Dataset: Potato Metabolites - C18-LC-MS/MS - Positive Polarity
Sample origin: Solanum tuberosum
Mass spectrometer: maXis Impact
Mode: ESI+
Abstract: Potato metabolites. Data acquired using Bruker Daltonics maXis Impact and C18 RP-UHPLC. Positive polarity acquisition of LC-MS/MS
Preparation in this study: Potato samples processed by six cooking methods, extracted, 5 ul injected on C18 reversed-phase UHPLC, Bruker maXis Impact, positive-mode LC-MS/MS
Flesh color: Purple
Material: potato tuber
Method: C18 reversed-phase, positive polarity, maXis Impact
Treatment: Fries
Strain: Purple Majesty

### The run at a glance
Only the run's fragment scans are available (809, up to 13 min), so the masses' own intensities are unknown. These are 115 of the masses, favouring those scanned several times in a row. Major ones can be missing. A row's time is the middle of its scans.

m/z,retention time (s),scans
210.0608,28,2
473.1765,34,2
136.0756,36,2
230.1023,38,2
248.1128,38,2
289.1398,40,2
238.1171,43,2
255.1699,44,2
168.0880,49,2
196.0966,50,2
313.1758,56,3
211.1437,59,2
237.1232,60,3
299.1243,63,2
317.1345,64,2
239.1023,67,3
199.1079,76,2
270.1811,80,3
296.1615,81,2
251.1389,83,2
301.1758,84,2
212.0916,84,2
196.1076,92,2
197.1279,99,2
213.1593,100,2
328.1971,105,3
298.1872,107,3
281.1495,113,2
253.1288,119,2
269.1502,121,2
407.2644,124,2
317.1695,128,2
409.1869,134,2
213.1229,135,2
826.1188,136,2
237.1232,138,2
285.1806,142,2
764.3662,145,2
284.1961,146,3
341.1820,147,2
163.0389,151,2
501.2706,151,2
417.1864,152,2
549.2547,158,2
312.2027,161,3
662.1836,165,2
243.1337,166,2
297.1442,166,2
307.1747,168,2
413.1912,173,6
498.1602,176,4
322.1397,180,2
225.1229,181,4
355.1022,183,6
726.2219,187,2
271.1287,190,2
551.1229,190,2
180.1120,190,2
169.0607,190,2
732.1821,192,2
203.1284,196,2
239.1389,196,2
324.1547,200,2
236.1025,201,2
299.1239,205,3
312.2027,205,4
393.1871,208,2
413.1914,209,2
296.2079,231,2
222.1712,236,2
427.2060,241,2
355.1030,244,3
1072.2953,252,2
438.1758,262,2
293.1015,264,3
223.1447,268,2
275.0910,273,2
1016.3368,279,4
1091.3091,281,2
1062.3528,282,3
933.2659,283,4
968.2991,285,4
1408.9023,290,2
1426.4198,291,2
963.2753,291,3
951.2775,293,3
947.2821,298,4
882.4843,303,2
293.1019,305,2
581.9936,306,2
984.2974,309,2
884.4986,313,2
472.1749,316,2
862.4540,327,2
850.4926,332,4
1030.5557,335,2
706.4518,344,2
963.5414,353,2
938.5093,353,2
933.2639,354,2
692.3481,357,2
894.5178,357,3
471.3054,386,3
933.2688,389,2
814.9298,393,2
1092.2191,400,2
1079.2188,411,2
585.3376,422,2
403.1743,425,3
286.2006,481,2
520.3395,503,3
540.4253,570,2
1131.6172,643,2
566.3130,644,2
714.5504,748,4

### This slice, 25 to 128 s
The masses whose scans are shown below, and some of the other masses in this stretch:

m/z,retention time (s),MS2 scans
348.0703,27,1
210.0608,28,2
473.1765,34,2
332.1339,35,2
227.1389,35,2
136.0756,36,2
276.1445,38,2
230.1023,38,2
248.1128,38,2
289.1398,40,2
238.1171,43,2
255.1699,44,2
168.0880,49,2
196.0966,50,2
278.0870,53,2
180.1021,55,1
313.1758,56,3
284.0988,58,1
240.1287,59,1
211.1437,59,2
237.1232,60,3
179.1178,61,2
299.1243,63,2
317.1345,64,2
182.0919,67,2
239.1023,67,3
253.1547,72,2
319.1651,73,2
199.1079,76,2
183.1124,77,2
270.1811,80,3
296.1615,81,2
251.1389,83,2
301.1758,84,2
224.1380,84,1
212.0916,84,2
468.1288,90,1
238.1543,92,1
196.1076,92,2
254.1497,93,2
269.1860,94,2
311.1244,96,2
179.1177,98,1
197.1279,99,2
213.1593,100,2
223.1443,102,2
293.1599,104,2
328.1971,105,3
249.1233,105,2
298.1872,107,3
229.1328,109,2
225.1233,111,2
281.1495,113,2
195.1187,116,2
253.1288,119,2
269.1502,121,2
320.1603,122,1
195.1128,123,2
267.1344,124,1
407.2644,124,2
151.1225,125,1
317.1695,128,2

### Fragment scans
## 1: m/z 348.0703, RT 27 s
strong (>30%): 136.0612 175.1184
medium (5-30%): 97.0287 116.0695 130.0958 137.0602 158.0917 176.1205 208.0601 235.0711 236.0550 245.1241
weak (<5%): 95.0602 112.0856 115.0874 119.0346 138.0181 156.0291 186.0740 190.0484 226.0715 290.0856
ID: adenosine 5'-monophosphate, Nc1ncnc2c1ncn2C1OC(COP(=O)(O)O)C(O)C1O or a close isomer (C10H14N5O7P, [M+H]+).
Peak assignments: m/z 95.0602 C5H7N2+ | m/z 97.0287 C5H5O2+ | m/z 112.0856 C5H10N3+ | m/z 116.0695 C5H10NO2+ | m/z 136.0612 C5H6N5+ | m/z 138.0181 C6H4NO3+ | m/z 158.0917 C6H12N3O2+
Possible structures for C10H14N5O7P [M+H]+ (probability): 44% adenosine 5'-monophosphate, Nc1ncnc2c1ncn2C1OC(COP(=O)(O)O)C(O)C1O | 14% 2'-Adenylic acid, Nc1ncnc2c1ncn2C1OC(CO)C(O)C1OP(=O)(O)O | 8% 3'-AMP, Nc1ncnc2c1ncn2C1OC(CO)C(OP(=O)(O)O)C1O | 6% 7-(5-O-phosphono-ribofuranosyl)-7H-purin-2-amine, N=c1nc2ncn(C3OC(COP(=O)(O)O)C(O)C3O)c2c[nH]1 | 5% Nc1ncnc2c1ncn2C1(O)OCC(OCP(=O)(O)O)C1O | 23% something else

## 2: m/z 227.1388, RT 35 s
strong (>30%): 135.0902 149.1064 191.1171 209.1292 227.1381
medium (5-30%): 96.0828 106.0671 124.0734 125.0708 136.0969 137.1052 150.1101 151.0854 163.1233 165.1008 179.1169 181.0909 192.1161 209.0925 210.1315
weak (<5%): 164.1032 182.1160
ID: C11H19N2O3+; most likely C11H18N2O3 as [M+H]+. No structure assigned. A better scan would help confirm this.
Peak assignments: m/z 125.0708 C6H9N2O+ | m/z 136.0969 C5H14NO3+ (loss of C6H5N) | m/z 149.1064 C9H13N2+ (loss of C2H6O3) | m/z 151.0854 C8H11N2O+ (loss of C3H8O2) | m/z 163.1233 C10H15N2+ (loss of CH2O2 + H2O) | m/z 179.1169 C10H15N2O+ (loss of CH4O2) | m/z 191.1171 C11H15N2O+ (loss of 2 H2O) | m/z 227.1381 precursor

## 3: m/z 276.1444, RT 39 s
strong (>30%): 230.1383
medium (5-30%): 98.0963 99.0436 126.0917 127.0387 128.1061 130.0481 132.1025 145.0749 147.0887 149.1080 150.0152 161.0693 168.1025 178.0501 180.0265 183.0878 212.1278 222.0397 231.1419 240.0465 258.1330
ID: Ion formula C12H22NO6+; adduct and structure open. Class: Carboxylic acids and derivatives.
Peak assignments: m/z 98.0963 C6H12N+ | m/z 99.0436 C5H7O2+ | m/z 126.0917 C7H12NO+ | m/z 127.0387 C6H7O3+ | m/z 128.1061 C7H14NO+ | m/z 132.1025 C6H14NO2+ | m/z 168.1025 C9H14NO2+ | m/z 178.0501 C9H8NO3+ | m/z 183.0878 C9H13NO3+• | m/z 212.1278 C11H18NO3+ (loss of CH2O2 + H2O) | m/z 230.1383 C11H20NO4+ (loss of CH2O2) | m/z 258.1330 C12H20NO5+ (loss of H2O)

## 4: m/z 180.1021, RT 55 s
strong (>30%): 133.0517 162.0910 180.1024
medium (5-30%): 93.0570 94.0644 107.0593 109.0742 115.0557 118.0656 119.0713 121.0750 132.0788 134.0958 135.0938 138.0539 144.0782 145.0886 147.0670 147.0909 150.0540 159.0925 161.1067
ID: C10H14NO2+; most likely C10H13NO2 as [M+H]+. No structure assigned.
Peak assignments: m/z 93.0570 C6H7N+• | m/z 94.0644 C6H8N+ (loss of C4H6O2) | m/z 118.0656 C8H8N+ (loss of C2H6O2) | m/z 133.0517 C8H7NO+• | m/z 134.0958 C9H12N+ (loss of CH2O2) | m/z 138.0539 C7H8NO2+ (loss of C3H6) | m/z 145.0886 C10H11N+• | m/z 147.0670 C9H9NO+• | m/z 150.0540 C8H8NO2+ (loss of C2H6) | m/z 162.0910 C10H12NO+ (loss of H2O) | m/z 180.1024 precursor

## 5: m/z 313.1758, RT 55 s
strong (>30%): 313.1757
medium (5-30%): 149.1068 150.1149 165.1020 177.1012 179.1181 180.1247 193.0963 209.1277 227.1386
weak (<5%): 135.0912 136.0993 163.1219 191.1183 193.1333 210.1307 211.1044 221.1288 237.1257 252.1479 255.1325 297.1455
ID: Ion C15H25N2O5+; neutral C15H24N2O5, RDBE 5; structure open.
Peak assignments: m/z 135.0912 C8H11N2+ | m/z 136.0993 C8H12N2+• | m/z 149.1068 C9H13N2+ | m/z 150.1149 C9H14N2+• | m/z 163.1219 C10H15N2+ | m/z 165.1020 C9H13N2O+ | m/z 177.1012 C10H13N2O+ | m/z 179.1181 C10H15N2O+ | m/z 180.1247 C10H16N2O+• | m/z 191.1183 C11H15N2O+ | m/z 193.0963 C10H13N2O2+ | m/z 193.1333 C11H17N2O+ | m/z 209.1277 C11H17N2O2+ | m/z 221.1288 C12H17N2O2+ (loss of C3H8O3) | m/z 227.1386 C11H19N2O3+ (loss of C4H6O2) | m/z 255.1325 C12H19N2O4+ (loss of C3H6O) | m/z 313.1757 precursor

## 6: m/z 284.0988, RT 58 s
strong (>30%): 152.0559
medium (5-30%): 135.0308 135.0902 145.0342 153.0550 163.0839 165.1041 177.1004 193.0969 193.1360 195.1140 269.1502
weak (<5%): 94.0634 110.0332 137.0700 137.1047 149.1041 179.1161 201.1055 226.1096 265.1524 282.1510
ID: C10H14N5O5+; most likely C10H13N5O5 as [M+H]+. No structure assigned. Class: Purine nucleosides.
Peak assignments: m/z 135.0308 C7H5NO2+• | m/z 137.0700 C7H9N2O+ | m/z 152.0559 C5H6N5O+
Possible structures for C10H13N5O5 [M+H]+ (probability): 12% Guanosine, Nc1nc2c(ncn2C2OC(CO)C(O)C2O)c(=O)[nH]1 | 8% Crotonoside, Nc1nc(O)nc2c1ncn2C1OC(CO)C(O)C1O | 80% something else

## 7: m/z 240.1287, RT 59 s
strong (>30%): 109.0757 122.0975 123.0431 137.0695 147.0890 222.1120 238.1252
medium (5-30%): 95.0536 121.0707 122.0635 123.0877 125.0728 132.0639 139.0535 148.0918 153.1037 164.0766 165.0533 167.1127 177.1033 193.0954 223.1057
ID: Small ions: 109.0757 C6H9N2+. Formula: undetermined. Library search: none.

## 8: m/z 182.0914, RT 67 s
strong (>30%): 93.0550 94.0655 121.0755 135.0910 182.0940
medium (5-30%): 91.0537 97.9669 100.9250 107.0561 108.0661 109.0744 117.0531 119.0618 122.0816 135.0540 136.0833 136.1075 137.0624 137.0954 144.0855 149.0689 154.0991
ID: Ion formula probably C8H12N3O2+. A better scan would help confirm this.

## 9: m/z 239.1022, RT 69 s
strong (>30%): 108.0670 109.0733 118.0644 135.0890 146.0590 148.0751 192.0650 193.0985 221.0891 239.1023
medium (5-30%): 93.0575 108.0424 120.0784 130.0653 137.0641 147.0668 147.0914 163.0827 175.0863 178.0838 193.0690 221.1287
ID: C11H15N2O4+; most likely C11H14N2O4 as [M+H]+. No structure assigned.
Peak assignments: m/z 93.0575 C6H7N+• | m/z 108.0670 C6H8N2+• | m/z 118.0644 C8H8N+ | m/z 130.0653 C9H8N+ | m/z 146.0590 C9H8NO+ (loss of C2H7NO3) | m/z 147.0668 C9H9NO+• | m/z 147.0914 C9H11N2+ (loss of C2H4O4) | m/z 148.0751 C9H10NO+ (loss of C2H5NO3) | m/z 175.0863 C10H11N2O+ (loss of CH2O2 + H2O) | m/z 192.0650 C10H10NO3+ (loss of CH5NO) | m/z 239.1023 precursor

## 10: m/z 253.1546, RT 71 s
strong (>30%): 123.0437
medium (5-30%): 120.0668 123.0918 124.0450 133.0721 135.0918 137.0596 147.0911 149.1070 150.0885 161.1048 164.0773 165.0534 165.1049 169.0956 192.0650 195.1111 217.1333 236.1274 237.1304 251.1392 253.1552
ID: Ion formula probably C13H21N2O3+.
Peak assignments: m/z 123.0437 C7H7O2+ | m/z 123.0918 C7H11N2+ | m/z 135.0918 C8H11N2+ | m/z 137.0596 C8H9O2+ | m/z 147.0911 C9H11N2+ | m/z 149.1070 C9H13N2+ | m/z 165.0534 C9H9O3+ (loss of C4H12N2) | m/z 217.1333 C13H17N2O+ (loss of 2 H2O) | m/z 236.1274 C13H18NO3+ (loss of NH3) | m/z 253.1552 precursor
Possible structures for C13H20N2O3 [M+H]+ (probability): 14% N-(4-aminobutyl)-3-(3,4-dihydroxyphenyl)propanimidic acid, NCCCCNC(=O)CCc1ccc(O)c(O)c1 | 86% something else

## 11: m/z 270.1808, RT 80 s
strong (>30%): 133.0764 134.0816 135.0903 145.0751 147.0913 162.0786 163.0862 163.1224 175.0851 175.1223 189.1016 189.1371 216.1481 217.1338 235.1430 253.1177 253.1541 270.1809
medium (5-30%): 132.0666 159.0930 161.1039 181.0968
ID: Ion formula probably C13H24N3O3+.
Peak assignments: m/z 133.0764 C8H9N2+ | m/z 145.0751 C9H9N2+ | m/z 147.0913 C9H11N2+ | m/z 163.1224 C10H15N2+ | m/z 175.0851 C10H11N2O+ | m/z 175.1223 C11H15N2+ | m/z 181.0968 C9H13N2O2+ (loss of C4H11NO) | m/z 189.1016 C11H13N2O+ | m/z 216.1481 C13H18N3+ (loss of 3 H2O) | m/z 217.1338 C13H17N2O+ (loss of 2 H2O + NH3) | m/z 235.1430 C13H19N2O2+ (loss of H2O + NH3) | m/z 253.1541 C13H21N2O3+ (loss of NH3) | m/z 270.1809 precursor

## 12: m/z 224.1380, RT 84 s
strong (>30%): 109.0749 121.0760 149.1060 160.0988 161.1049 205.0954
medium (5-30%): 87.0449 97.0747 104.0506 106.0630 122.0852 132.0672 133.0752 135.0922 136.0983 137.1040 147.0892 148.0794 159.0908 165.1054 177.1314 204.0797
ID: Neutral losses: C2H5NO2 to 149.1060, C3H9NO2 to 133.0752. Small ions: 133.0752 C8H9N2+, 121.0760 C7H9N2+. Formula: undetermined. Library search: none.

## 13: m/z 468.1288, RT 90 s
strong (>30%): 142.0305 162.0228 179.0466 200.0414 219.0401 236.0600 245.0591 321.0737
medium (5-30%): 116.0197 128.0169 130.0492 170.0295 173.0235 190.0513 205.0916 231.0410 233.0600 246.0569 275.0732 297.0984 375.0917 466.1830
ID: Small ions: 130.0492 C5H8NO3+. Formula: undetermined. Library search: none.

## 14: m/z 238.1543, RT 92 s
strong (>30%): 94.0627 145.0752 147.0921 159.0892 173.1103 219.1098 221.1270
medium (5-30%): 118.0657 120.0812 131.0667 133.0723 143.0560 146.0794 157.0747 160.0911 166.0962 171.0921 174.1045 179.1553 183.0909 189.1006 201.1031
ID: Neutral losses: NH3 to 221.1270. Small ions: 120.0812 C8H10N+. Commonly read as 120.0812 (phenylalanine immonium), though other structures fit. Formula: undetermined. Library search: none.

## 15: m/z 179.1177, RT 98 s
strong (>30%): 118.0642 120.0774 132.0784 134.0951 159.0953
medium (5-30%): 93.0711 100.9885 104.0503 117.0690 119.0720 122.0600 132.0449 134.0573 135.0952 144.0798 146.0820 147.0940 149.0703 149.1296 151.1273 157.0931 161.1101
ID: Ion formula C10H15N2O+; adduct and structure open. Much of the strong signal is not assigned to this ion.

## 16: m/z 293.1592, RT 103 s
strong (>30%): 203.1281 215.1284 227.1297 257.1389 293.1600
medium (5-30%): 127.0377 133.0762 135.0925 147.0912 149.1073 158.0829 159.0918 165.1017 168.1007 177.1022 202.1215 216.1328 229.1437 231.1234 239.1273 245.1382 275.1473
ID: C14H21N4O3+; most likely C14H20N4O3 as [M+H]+. No structure assigned.
Peak assignments: m/z 133.0762 C8H9N2+ | m/z 147.0912 C9H11N2+ | m/z 149.1073 C9H13N2+ | m/z 158.0829 C10H10N2+• | m/z 159.0918 C10H11N2+ | m/z 165.1017 C9H13N2O+ | m/z 168.1007 C9H14NO2+ | m/z 177.1022 C10H13N2O+ | m/z 202.1215 C13H16NO+ (loss of CH5N3O2) | m/z 203.1281 C11H15N4+ (loss of C3H6O3) | m/z 215.1284 C12H15N4+ (loss of C2H6O3) | m/z 229.1437 C13H17N4+ (loss of CH2O2 + H2O) | m/z 231.1234 C12H15N4O+ (loss of C2H6O2) | m/z 245.1382 C13H17N4O+ (loss of CH4O2) | m/z 257.1389 C14H17N4O+ (loss of 2 H2O) | m/z 293.1600 precursor

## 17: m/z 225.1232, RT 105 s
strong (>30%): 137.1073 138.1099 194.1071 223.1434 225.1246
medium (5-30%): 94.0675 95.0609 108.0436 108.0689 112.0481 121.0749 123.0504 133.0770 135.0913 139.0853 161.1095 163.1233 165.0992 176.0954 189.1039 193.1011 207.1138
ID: Small ions: 137.1073 C8H13N2+, 135.0913 C8H11N2+, 95.0609 C5H7N2+. Formula: undetermined. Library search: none.

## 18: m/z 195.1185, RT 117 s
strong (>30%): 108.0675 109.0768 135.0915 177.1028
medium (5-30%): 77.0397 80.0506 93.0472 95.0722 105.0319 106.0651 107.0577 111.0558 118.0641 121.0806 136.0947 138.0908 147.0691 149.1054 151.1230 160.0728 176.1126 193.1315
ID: Formula: undetermined. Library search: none.

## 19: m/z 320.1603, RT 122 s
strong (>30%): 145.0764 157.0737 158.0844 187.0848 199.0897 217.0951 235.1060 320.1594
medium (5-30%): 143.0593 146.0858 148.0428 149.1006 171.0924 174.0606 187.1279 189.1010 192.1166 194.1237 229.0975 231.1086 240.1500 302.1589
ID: Ion formula probably C16H22N3O4+.

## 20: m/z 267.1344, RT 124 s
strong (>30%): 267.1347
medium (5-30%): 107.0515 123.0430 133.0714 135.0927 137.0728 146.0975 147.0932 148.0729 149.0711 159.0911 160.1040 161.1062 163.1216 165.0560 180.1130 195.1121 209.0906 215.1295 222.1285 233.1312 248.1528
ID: Ion formula probably C13H19N2O4+. Another ion of the same compound would help confirm this.

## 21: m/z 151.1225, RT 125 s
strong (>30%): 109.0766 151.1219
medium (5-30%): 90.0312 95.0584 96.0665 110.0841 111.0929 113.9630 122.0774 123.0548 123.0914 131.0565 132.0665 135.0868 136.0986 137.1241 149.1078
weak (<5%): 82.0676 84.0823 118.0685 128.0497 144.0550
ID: C9H15N2+; most likely C9H14N2 as [M+H]+. No structure assigned.
Peak assignments: m/z 109.0766 C6H9N2+ (loss of C3H6) | m/z 123.0914 C7H11N2+ (loss of C2H4) | m/z 136.0986 C8H12N2+• | m/z 151.1219 precursor

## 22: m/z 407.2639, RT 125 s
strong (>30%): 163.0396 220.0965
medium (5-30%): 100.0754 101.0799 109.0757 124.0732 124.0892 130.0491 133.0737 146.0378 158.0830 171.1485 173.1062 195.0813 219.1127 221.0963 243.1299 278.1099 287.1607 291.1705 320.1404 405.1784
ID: C21H35N4O4+; most likely C21H34N4O4 as [M+H]+. No structure assigned. A better scan would help confirm this.
Peak assignments: m/z 100.0754 C5H10NO+ | m/z 109.0757 C6H9N2+ | m/z 124.0732 C5H8N4+• | m/z 130.0491 C5H8NO3+ | m/z 158.0830 C10H10N2+• | m/z 171.1485 C9H19N2O+ | m/z 173.1062 C11H13N2+ | m/z 219.1127 C12H15N2O2+ | m/z 220.0965 C12H14NO3+ | m/z 221.0963 C16H13O+ | m/z 287.1607 C16H21N3O2+• | m/z 291.1705 C16H23N2O3+

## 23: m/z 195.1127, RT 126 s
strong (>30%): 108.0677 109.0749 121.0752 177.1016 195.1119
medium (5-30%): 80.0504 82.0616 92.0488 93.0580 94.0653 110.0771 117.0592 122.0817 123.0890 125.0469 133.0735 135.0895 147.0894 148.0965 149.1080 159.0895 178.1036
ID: C10H15N2O2+; most likely C10H14N2O2 as [M+H]+. No structure assigned. A better scan would help confirm this.
Peak assignments: m/z 92.0488 C6H6N+ | m/z 93.0580 C6H7N+• | m/z 94.0653 C6H8N+ | m/z 108.0677 C6H8N2+• | m/z 109.0749 C6H9N2+ (loss of C4H6O2) | m/z 121.0752 C7H9N2+ (loss of C3H6O2) | m/z 125.0469 C6H7NO2+• | m/z 177.1016 C10H13N2O+ (loss of H2O) | m/z 195.1119 precursor

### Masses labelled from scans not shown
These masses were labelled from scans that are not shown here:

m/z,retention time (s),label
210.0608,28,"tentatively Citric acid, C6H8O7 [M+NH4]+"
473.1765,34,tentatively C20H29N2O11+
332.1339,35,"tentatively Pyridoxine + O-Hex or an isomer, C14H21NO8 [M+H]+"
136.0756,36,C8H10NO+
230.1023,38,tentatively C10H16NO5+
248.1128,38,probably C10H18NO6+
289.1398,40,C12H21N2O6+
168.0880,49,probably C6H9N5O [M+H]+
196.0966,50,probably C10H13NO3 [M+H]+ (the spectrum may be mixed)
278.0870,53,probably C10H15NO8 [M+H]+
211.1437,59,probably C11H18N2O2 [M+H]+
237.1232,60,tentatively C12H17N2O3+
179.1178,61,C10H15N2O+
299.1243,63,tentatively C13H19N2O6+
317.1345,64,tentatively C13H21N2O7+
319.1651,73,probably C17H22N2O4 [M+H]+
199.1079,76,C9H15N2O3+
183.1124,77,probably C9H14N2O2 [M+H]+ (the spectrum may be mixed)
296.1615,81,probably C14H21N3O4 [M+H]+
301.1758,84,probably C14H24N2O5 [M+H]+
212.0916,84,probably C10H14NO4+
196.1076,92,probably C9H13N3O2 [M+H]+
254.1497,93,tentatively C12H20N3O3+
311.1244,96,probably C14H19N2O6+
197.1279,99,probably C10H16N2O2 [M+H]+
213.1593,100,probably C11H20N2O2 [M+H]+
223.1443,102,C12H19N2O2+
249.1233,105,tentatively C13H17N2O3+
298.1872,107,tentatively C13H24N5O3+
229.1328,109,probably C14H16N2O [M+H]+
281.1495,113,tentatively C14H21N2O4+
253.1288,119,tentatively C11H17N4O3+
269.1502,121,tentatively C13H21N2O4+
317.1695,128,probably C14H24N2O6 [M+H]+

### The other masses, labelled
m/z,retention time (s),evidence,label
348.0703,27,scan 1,"adenosine 5'-monophosphate or an isomer, C10H14N5O7P [M+H]+"
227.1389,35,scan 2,probably C11H18N2O3 [M+H]+
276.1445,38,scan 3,C12H22NO6+
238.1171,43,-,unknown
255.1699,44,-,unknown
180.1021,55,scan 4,probably C10H13NO2 [M+H]+
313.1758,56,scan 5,C15H25N2O5+
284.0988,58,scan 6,probably C10H13N5O5 [M+H]+
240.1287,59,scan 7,unknown
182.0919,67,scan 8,tentatively C8H12N3O2+
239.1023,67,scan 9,probably C11H14N2O4 [M+H]+
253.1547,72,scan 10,tentatively C13H21N2O3+
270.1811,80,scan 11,tentatively C13H24N3O3+
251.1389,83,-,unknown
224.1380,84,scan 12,unknown
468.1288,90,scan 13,unknown
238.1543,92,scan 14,unknown
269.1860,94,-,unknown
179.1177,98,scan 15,probably C10H15N2O+ (the spectrum may be mixed)
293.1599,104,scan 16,probably C14H20N4O3 [M+H]+
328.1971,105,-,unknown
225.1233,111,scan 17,unknown
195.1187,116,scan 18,unknown
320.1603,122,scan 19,tentatively C16H22N3O4+
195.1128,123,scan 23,probably C10H14N2O2 [M+H]+
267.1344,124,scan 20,tentatively C13H19N2O4+
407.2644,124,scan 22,probably C21H34N4O4 [M+H]+
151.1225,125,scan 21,probably C9H14N2 [M+H]+